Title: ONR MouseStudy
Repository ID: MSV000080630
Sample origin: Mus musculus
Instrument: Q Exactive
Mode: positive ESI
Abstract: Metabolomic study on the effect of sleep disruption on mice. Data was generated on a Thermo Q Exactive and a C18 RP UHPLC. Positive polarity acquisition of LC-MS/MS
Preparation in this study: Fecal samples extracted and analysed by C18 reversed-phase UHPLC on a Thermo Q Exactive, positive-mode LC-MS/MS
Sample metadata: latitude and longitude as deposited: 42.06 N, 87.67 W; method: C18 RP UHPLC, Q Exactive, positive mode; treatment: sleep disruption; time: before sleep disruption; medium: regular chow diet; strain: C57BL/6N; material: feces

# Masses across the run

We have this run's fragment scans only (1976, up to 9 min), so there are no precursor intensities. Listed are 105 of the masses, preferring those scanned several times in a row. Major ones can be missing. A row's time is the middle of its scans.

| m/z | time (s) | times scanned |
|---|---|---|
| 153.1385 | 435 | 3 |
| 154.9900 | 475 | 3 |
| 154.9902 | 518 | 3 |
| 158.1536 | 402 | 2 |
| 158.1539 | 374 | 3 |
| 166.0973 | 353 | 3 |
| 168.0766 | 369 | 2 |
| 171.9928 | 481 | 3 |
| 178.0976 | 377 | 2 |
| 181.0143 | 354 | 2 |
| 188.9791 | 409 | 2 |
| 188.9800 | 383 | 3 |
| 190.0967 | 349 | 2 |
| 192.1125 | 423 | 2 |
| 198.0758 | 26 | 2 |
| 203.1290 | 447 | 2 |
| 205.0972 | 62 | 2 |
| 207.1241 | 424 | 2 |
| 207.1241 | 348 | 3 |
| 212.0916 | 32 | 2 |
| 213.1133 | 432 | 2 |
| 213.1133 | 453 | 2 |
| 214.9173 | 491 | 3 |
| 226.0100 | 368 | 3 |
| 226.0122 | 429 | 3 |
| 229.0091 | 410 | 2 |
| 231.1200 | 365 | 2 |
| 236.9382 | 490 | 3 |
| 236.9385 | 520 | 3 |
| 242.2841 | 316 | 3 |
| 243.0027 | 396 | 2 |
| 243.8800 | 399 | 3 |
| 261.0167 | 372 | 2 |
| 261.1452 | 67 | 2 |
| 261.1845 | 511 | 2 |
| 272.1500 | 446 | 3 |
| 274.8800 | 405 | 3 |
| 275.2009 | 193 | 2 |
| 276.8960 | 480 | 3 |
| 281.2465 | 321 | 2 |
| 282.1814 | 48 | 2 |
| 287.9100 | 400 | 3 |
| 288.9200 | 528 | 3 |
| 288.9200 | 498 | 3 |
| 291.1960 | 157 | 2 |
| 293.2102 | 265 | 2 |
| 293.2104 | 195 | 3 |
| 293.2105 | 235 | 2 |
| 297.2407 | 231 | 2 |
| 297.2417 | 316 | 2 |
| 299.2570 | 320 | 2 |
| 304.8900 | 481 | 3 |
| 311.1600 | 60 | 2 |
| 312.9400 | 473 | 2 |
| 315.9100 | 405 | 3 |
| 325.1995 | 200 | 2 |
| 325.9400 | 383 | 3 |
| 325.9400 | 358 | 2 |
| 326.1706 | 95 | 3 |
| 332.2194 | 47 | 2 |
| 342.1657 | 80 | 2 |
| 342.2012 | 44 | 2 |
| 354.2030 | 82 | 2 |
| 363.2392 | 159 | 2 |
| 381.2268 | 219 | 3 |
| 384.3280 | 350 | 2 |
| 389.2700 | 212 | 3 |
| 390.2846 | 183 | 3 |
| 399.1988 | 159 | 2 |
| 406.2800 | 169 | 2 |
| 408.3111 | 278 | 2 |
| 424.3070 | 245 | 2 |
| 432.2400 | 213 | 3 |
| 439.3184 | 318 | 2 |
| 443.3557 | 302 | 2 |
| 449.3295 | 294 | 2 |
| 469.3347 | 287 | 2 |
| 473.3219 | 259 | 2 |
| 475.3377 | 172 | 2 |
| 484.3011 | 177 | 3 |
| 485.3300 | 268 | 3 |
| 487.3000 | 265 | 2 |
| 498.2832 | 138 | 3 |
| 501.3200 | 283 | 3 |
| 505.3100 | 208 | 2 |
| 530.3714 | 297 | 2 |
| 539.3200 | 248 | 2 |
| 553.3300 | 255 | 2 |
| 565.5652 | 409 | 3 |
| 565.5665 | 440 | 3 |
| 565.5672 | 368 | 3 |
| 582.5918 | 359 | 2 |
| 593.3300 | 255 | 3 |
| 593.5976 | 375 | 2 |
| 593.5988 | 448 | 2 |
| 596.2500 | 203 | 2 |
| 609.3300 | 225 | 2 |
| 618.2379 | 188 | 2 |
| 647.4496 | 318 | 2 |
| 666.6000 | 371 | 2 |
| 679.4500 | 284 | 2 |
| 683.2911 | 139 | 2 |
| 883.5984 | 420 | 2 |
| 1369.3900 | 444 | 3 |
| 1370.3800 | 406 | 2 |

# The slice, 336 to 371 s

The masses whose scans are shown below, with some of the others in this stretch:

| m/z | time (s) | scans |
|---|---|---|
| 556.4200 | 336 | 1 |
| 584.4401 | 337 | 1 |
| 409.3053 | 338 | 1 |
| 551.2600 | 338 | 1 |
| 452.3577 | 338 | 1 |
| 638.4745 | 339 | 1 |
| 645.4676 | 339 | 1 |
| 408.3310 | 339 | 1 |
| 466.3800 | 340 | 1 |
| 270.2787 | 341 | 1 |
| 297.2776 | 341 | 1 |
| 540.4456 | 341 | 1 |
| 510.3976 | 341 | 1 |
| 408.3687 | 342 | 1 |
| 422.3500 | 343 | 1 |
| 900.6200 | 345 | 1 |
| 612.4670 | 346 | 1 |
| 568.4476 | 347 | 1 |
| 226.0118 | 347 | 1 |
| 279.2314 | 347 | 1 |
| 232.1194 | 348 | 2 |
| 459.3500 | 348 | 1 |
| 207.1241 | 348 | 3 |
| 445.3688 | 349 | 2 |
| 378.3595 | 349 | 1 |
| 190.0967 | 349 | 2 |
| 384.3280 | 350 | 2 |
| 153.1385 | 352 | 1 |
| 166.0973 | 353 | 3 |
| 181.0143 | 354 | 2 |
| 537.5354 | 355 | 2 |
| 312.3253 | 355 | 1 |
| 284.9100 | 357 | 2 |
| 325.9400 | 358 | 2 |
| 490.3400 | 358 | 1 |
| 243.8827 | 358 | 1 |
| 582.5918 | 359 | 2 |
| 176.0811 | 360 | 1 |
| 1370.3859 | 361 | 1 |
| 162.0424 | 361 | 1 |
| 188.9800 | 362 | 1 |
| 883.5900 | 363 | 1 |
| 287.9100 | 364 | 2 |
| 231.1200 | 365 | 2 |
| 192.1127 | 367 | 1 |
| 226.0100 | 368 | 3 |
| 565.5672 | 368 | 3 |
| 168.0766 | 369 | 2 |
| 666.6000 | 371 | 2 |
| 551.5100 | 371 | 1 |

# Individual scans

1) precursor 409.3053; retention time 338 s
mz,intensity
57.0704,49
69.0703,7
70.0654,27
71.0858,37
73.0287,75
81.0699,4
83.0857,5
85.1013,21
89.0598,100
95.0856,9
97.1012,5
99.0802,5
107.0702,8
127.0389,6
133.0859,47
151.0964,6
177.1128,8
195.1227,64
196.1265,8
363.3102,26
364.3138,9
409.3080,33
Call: Low-mass fragments fit 107.0702 C4H11O3+, 97.1012 C7H13+, 95.0856 C7H11+, 89.0598 C4H9O2+, 85.1013 C6H13+, 83.0857 C6H11+, 73.0287 C3H5O2+, 71.0858 C5H11+, 70.0654 C4H8N+, 69.0703 C5H9+, 57.0704 C4H9+. Often a marker: 89.0598 (polyethylene glycol unit), 70.0654 (proline immonium); isomers are possible.

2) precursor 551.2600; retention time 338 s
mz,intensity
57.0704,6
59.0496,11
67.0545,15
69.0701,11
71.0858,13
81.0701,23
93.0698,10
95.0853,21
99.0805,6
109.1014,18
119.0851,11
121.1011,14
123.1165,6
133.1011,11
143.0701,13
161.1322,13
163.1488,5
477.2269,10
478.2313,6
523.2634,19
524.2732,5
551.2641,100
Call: Tentative composition C30H40NaO8+. This scan alone may not settle the call. (p = 0.69).
Peak formulas, by exact mass:
57.0704 C4H9+
59.0496 C3H7O+
67.0545 C5H7+
69.0701 C5H9+
71.0858 C5H11+
81.0701 C6H9+
93.0698 C7H9+
95.0853 C7H11+
99.0805 C6H11O+
109.1014 C8H13+
119.0851 C9H11+
123.1165 C9H15+
143.0701 C7H11O3+
161.1322 C12H17+
163.1488 C12H19+
478.2313 C27H35NaO6+•
523.2634 C29H40NaO7+ loss of CO
551.2641 C30H40NaO8+ (precursor)
Candidates for C30H40O8 [M+Na]+, with the chance of each:
3Beta-Acetoxydeoxodihydrogedunin, CC(=O)OC1CCC2(C)C(CC(OC(C)=O)C3(C)C2CCC2(C)C(c4ccoc4)OC(=O)C4OC423)C1(C)C: 0.13
not listed: 0.87

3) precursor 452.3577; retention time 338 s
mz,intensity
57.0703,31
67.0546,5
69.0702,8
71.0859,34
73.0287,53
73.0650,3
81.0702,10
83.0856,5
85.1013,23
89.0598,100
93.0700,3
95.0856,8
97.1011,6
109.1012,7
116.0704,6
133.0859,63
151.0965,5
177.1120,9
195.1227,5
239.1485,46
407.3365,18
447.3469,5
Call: Likely formula C23H46O7 ([M+NH4]+, ion C23H50NO7+). (p = 0.85). Class: Carboxylic acids and derivatives.
Peak formulas, by exact mass:
57.0703 C4H9+
67.0546 C5H7+
69.0702 C5H9+
71.0859 C5H11+
73.0287 C3H5O2+
81.0702 C6H9+
83.0856 C6H11+
85.1013 C6H13+
89.0598 C4H9O2+
95.0856 C7H11+
97.1011 C7H13+
109.1012 C8H13+
151.0965 C6H15O4+
177.1120 C8H17O4+
195.1227 C8H19O5+
239.1485 C10H23O6+
407.3365 C22H47O6+ loss of CH3NO
Candidates for C23H46O7 [M+NH4]+, with the chance of each:
CCCCCCCCCCCCOCCOCCOCCOCCOCCOC=O (in silico): 0.09
C=CCCCCCCCCCOCCOCCOCCOCCOCCOCCO: 0.07
not listed: 0.84

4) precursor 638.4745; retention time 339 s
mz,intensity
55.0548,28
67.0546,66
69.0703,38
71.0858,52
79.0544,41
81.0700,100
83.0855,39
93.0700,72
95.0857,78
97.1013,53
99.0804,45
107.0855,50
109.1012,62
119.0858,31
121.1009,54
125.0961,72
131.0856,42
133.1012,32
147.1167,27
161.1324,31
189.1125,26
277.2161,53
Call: Ranked ion formulas (unconfirmed): C33H69NO8P+ 0.22; C40H64NO5+ 0.09. Low-mass fragments fit 161.1324 C12H17+, 147.1167 C11H15+, 131.0856 C10H11+, 119.0858 C9H11+, 109.1012 C8H13+, 107.0855 C8H11+, 97.1013 C7H13+, 95.0857 C7H11+, 93.0700 C7H9+, 83.0855 C6H11+, 81.0700 C6H9+, 79.0544 C6H7+, 71.0858 C5H11+, 69.0703 C5H9+, 67.0546 C5H7+, 55.0548 C4H7+.

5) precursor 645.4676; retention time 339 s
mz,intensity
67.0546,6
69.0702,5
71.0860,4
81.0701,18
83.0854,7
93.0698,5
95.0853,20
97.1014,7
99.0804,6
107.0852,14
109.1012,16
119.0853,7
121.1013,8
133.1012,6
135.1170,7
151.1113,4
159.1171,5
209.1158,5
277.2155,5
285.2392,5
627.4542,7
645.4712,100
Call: Ranked ion formulas (unconfirmed): C34H65N2O9+ 0.35. Low-mass fragments fit 159.1171 C12H15+, 135.1170 C10H15+, 119.0853 C9H11+, 109.1012 C8H13+, 107.0852 C8H11+, 97.1014 C7H13+, 95.0853 C7H11+, 93.0698 C7H9+, 83.0854 C6H11+, 81.0701 C6H9+, 71.0860 C5H11+, 69.0702 C5H9+, 67.0546 C5H7+.

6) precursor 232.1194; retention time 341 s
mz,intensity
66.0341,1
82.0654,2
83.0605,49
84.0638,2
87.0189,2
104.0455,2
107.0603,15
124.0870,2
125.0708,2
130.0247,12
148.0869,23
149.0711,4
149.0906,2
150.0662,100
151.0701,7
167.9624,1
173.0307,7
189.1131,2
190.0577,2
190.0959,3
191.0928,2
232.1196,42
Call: Likely formula C11H13N5O ([M+H]+, ion C11H14N5O+). (p = 0.84).
Peak formulas, by exact mass:
83.0605 C4H7N2+ loss of C7H7N3O
107.0603 C6H7N2+ loss of C5H7N3O
148.0869 C8H10N3+ loss of C3H4N2O
150.0662 C7H8N3O+ loss of C4H6N2
232.1196 C11H14N5O+ (precursor)

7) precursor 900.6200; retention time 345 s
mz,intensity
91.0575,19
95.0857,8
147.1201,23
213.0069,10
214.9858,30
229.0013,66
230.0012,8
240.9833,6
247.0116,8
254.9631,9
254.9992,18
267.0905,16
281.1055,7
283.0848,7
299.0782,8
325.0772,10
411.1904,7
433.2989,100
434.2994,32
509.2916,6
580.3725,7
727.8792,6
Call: Low-mass fragments fit 95.0857 C7H11+.

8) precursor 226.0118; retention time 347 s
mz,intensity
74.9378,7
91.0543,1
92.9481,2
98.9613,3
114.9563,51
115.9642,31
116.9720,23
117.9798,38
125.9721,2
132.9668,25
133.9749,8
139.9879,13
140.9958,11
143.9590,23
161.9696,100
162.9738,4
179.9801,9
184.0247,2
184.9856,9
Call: Likely inorganic or metal-containing ion. (p = 0.80)

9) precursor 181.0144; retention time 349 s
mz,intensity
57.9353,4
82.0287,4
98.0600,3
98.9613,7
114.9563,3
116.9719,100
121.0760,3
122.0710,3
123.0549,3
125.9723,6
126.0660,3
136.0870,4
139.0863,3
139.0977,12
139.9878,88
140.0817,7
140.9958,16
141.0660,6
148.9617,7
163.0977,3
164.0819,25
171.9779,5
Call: Likely nickel adduct ion: NiC6H9N3+. (p = 0.54)

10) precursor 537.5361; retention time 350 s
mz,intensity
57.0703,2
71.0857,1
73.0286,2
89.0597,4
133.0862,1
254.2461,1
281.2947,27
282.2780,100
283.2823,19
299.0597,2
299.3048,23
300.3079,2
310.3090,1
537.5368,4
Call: [M+H]+ of C34H68N2O2; a weak lead is N-[2-(hexadecanoylamino)ethyl]hexadecanamide, CCCCCCCCCCCCCCCC(=O)NCCNC(=O)CCCCCCCCCCCCCCC or something close to it. (p = 0.68). Class: Fatty Acyls.
Peak formulas, by exact mass:
281.2947 C18H37N2+
282.2780 C18H36NO+
299.3048 C18H39N2O+
537.5368 C34H69N2O2+ (precursor)

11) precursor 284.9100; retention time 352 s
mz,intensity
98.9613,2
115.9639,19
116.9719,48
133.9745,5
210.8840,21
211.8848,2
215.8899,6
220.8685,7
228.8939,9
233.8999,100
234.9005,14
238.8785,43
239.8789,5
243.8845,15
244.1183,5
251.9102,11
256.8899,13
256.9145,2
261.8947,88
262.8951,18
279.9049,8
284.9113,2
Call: Likely inorganic or metal-containing ion. (p = 0.80)

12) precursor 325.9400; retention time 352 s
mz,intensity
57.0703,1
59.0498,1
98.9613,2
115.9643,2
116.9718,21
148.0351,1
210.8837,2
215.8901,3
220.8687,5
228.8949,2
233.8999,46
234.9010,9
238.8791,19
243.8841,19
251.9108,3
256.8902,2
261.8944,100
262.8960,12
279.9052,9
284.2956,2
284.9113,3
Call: Likely inorganic or metal-containing ion. (p = 0.80)

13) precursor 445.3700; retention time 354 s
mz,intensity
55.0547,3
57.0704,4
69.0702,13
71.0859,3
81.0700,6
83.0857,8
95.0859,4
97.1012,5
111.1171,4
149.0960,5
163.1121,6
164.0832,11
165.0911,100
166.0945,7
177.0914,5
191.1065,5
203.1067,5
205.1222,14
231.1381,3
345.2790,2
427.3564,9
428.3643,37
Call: Likely formula C29H48O3 ([M+H]+, ion C29H49O3+). (p = 0.88).
Peak formulas, by exact mass:
57.0704 C4H9+
69.0702 C5H9+
81.0700 C6H9+
83.0857 C6H11+
97.1012 C7H13+
111.1171 C8H15+
149.0960 C10H13O+
163.1121 C11H15O+
164.0832 C10H12O2+•
165.0911 C10H13O2+
177.0914 C11H13O2+
191.1065 C12H15O2+
203.1067 C13H15O2+
205.1222 C13H17O2+
427.3564 C29H47O2+ loss of H2O
428.3643 C29H48O2+•
Candidates for C29H48O3 [M+H]+, with the chance of each:
Cc1c(C)c2c(c(C)c1O)CC(=O)C(C)(CCCC(C)CCCC(C)CCCC(C)C)O2: 0.17
Cc1c(C)c2c(c(C)c1O)CCC(C)(CCCC(C)CCCC(C)CCCC1(C)CO1)O2 (in silico): 0.06
not listed: 0.77

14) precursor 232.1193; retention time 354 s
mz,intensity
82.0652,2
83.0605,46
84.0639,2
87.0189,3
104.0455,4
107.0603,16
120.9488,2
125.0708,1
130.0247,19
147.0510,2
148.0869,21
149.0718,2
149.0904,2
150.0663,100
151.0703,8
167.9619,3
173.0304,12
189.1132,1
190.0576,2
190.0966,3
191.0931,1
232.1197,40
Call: Likely formula C11H13N5O ([M+H]+, ion C11H14N5O+). (p = 0.84).
Peak formulas, by exact mass:
83.0605 C4H7N2+ loss of C7H7N3O
107.0603 C6H7N2+ loss of C5H7N3O
148.0869 C8H10N3+ loss of C3H4N2O
150.0663 C7H8N3O+ loss of C4H6N2
232.1197 C11H14N5O+ (precursor)

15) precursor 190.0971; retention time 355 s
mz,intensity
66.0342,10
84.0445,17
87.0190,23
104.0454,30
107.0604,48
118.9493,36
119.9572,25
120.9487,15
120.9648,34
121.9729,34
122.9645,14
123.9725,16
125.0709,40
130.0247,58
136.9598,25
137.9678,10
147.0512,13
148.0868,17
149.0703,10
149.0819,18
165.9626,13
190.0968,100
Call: Likely formula C10H11N3O ([M+H]+, ion C10H12N3O+). Some main peaks are unassigned, so the spectrum may be mixed.

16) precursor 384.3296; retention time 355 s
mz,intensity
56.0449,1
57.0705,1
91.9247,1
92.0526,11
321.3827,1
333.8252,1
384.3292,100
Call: Ranked ion formulas (unconfirmed): C23H46NOS+ 0.14. Low-mass fragments fit 57.0705 C4H9+.

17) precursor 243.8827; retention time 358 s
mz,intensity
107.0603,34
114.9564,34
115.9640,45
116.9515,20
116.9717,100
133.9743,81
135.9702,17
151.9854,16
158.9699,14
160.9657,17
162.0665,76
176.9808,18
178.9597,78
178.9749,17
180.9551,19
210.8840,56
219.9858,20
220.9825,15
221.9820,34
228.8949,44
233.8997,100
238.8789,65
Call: Likely inorganic or metal-containing ion. (p = 0.80)

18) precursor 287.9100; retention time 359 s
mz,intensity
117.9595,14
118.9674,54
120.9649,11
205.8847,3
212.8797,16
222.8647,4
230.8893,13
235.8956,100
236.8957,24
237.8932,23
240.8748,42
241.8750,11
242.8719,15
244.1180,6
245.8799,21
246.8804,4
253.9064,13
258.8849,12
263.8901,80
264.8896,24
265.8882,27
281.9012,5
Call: Likely inorganic or metal-containing ion. (p = 0.80)

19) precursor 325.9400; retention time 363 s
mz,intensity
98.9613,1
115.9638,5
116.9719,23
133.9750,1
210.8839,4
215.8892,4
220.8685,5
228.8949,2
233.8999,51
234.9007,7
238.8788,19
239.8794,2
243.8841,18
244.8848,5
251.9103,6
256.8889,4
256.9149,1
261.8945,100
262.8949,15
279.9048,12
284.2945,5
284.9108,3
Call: Likely inorganic or metal-containing ion. (p = 0.80)

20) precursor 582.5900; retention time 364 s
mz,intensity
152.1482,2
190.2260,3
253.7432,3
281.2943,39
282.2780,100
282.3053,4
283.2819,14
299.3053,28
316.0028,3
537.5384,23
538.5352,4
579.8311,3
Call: [M+NH4]+ of C36H72N2O2; probably N-[2-(hexadecanoylamino)ethyl]octadecanamide, CCCCCCCCCCCCCCCCCC(=O)NCCNC(=O)CCCCCCCCCCCCCCC or a near isomer. (p = 0.71).
Peak formulas, by exact mass:
281.2943 C18H37N2+
282.2780 C18H36NO+
299.3053 C18H39N2O+
537.5384 C34H69N2O2+ loss of C2H7N

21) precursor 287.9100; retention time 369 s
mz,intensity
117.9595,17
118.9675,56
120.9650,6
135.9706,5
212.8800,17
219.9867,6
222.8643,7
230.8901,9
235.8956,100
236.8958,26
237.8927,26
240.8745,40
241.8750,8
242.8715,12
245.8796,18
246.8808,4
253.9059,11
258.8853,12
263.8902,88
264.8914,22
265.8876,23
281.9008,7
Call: Likely inorganic or metal-containing ion. (p = 0.80)

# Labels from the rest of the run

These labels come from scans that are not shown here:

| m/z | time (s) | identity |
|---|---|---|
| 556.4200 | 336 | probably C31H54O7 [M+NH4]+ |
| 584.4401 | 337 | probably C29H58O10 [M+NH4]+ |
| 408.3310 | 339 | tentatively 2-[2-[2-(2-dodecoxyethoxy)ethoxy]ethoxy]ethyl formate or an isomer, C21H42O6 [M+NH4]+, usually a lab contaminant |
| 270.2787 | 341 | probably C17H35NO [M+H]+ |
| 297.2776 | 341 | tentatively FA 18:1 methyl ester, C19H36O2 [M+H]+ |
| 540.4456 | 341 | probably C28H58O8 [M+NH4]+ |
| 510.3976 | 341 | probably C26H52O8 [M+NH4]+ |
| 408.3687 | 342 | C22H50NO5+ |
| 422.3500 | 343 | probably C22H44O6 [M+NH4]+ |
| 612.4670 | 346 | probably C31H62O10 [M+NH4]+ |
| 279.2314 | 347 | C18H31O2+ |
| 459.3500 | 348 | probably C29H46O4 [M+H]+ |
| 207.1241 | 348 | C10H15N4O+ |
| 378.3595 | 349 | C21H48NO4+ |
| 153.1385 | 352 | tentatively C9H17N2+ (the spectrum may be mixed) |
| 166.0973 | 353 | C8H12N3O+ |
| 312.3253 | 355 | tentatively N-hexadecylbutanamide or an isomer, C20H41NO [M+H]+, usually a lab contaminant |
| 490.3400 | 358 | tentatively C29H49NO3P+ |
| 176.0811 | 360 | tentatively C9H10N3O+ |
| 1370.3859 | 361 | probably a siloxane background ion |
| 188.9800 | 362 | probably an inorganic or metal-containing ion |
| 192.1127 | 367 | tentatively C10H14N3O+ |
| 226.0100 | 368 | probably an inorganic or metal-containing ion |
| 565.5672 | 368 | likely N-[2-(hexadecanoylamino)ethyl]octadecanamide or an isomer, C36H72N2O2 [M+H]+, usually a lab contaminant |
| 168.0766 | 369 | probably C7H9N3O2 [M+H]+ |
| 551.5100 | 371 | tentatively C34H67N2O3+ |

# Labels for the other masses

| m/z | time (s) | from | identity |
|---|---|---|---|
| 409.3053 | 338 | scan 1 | unlabelled |
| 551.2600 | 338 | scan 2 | tentatively C30H40NaO8+ |
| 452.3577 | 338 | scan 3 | probably C23H46O7 [M+NH4]+ |
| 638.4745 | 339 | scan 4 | unlabelled |
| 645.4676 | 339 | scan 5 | unlabelled |
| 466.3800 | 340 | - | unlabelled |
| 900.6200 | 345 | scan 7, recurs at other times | unlabelled (perhaps background, or a peak's tail) |
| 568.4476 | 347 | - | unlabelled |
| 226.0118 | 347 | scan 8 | probably an inorganic or metal-containing ion |
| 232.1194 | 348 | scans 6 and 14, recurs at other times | probably C11H13N5O [M+H]+ (perhaps background, or a peak's tail) |
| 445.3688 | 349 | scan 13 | probably C29H48O3 [M+H]+ |
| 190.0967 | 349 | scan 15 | probably C10H11N3O [M+H]+ (the spectrum may be mixed) |
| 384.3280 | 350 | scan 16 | unlabelled |
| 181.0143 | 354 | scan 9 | probably a nickel adduct ion |
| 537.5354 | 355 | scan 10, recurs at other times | tentatively N-[2-(hexadecanoylamino)ethyl]hexadecanamide or an isomer, C34H68N2O2 [M+H]+, usually a lab contaminant (perhaps background, or a peak's tail) |
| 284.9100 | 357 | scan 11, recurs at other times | probably an inorganic or metal-containing ion (perhaps background, or a peak's tail) |
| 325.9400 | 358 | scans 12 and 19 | probably an inorganic or metal-containing ion |
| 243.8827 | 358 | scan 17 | probably an inorganic or metal-containing ion |
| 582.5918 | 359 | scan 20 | likely N-[2-(hexadecanoylamino)ethyl]octadecanamide or an isomer, C36H72N2O2 [M+NH4]+, usually a lab contaminant |
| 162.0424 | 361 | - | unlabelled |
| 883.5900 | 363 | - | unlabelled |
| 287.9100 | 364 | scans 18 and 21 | probably an inorganic or metal-containing ion |
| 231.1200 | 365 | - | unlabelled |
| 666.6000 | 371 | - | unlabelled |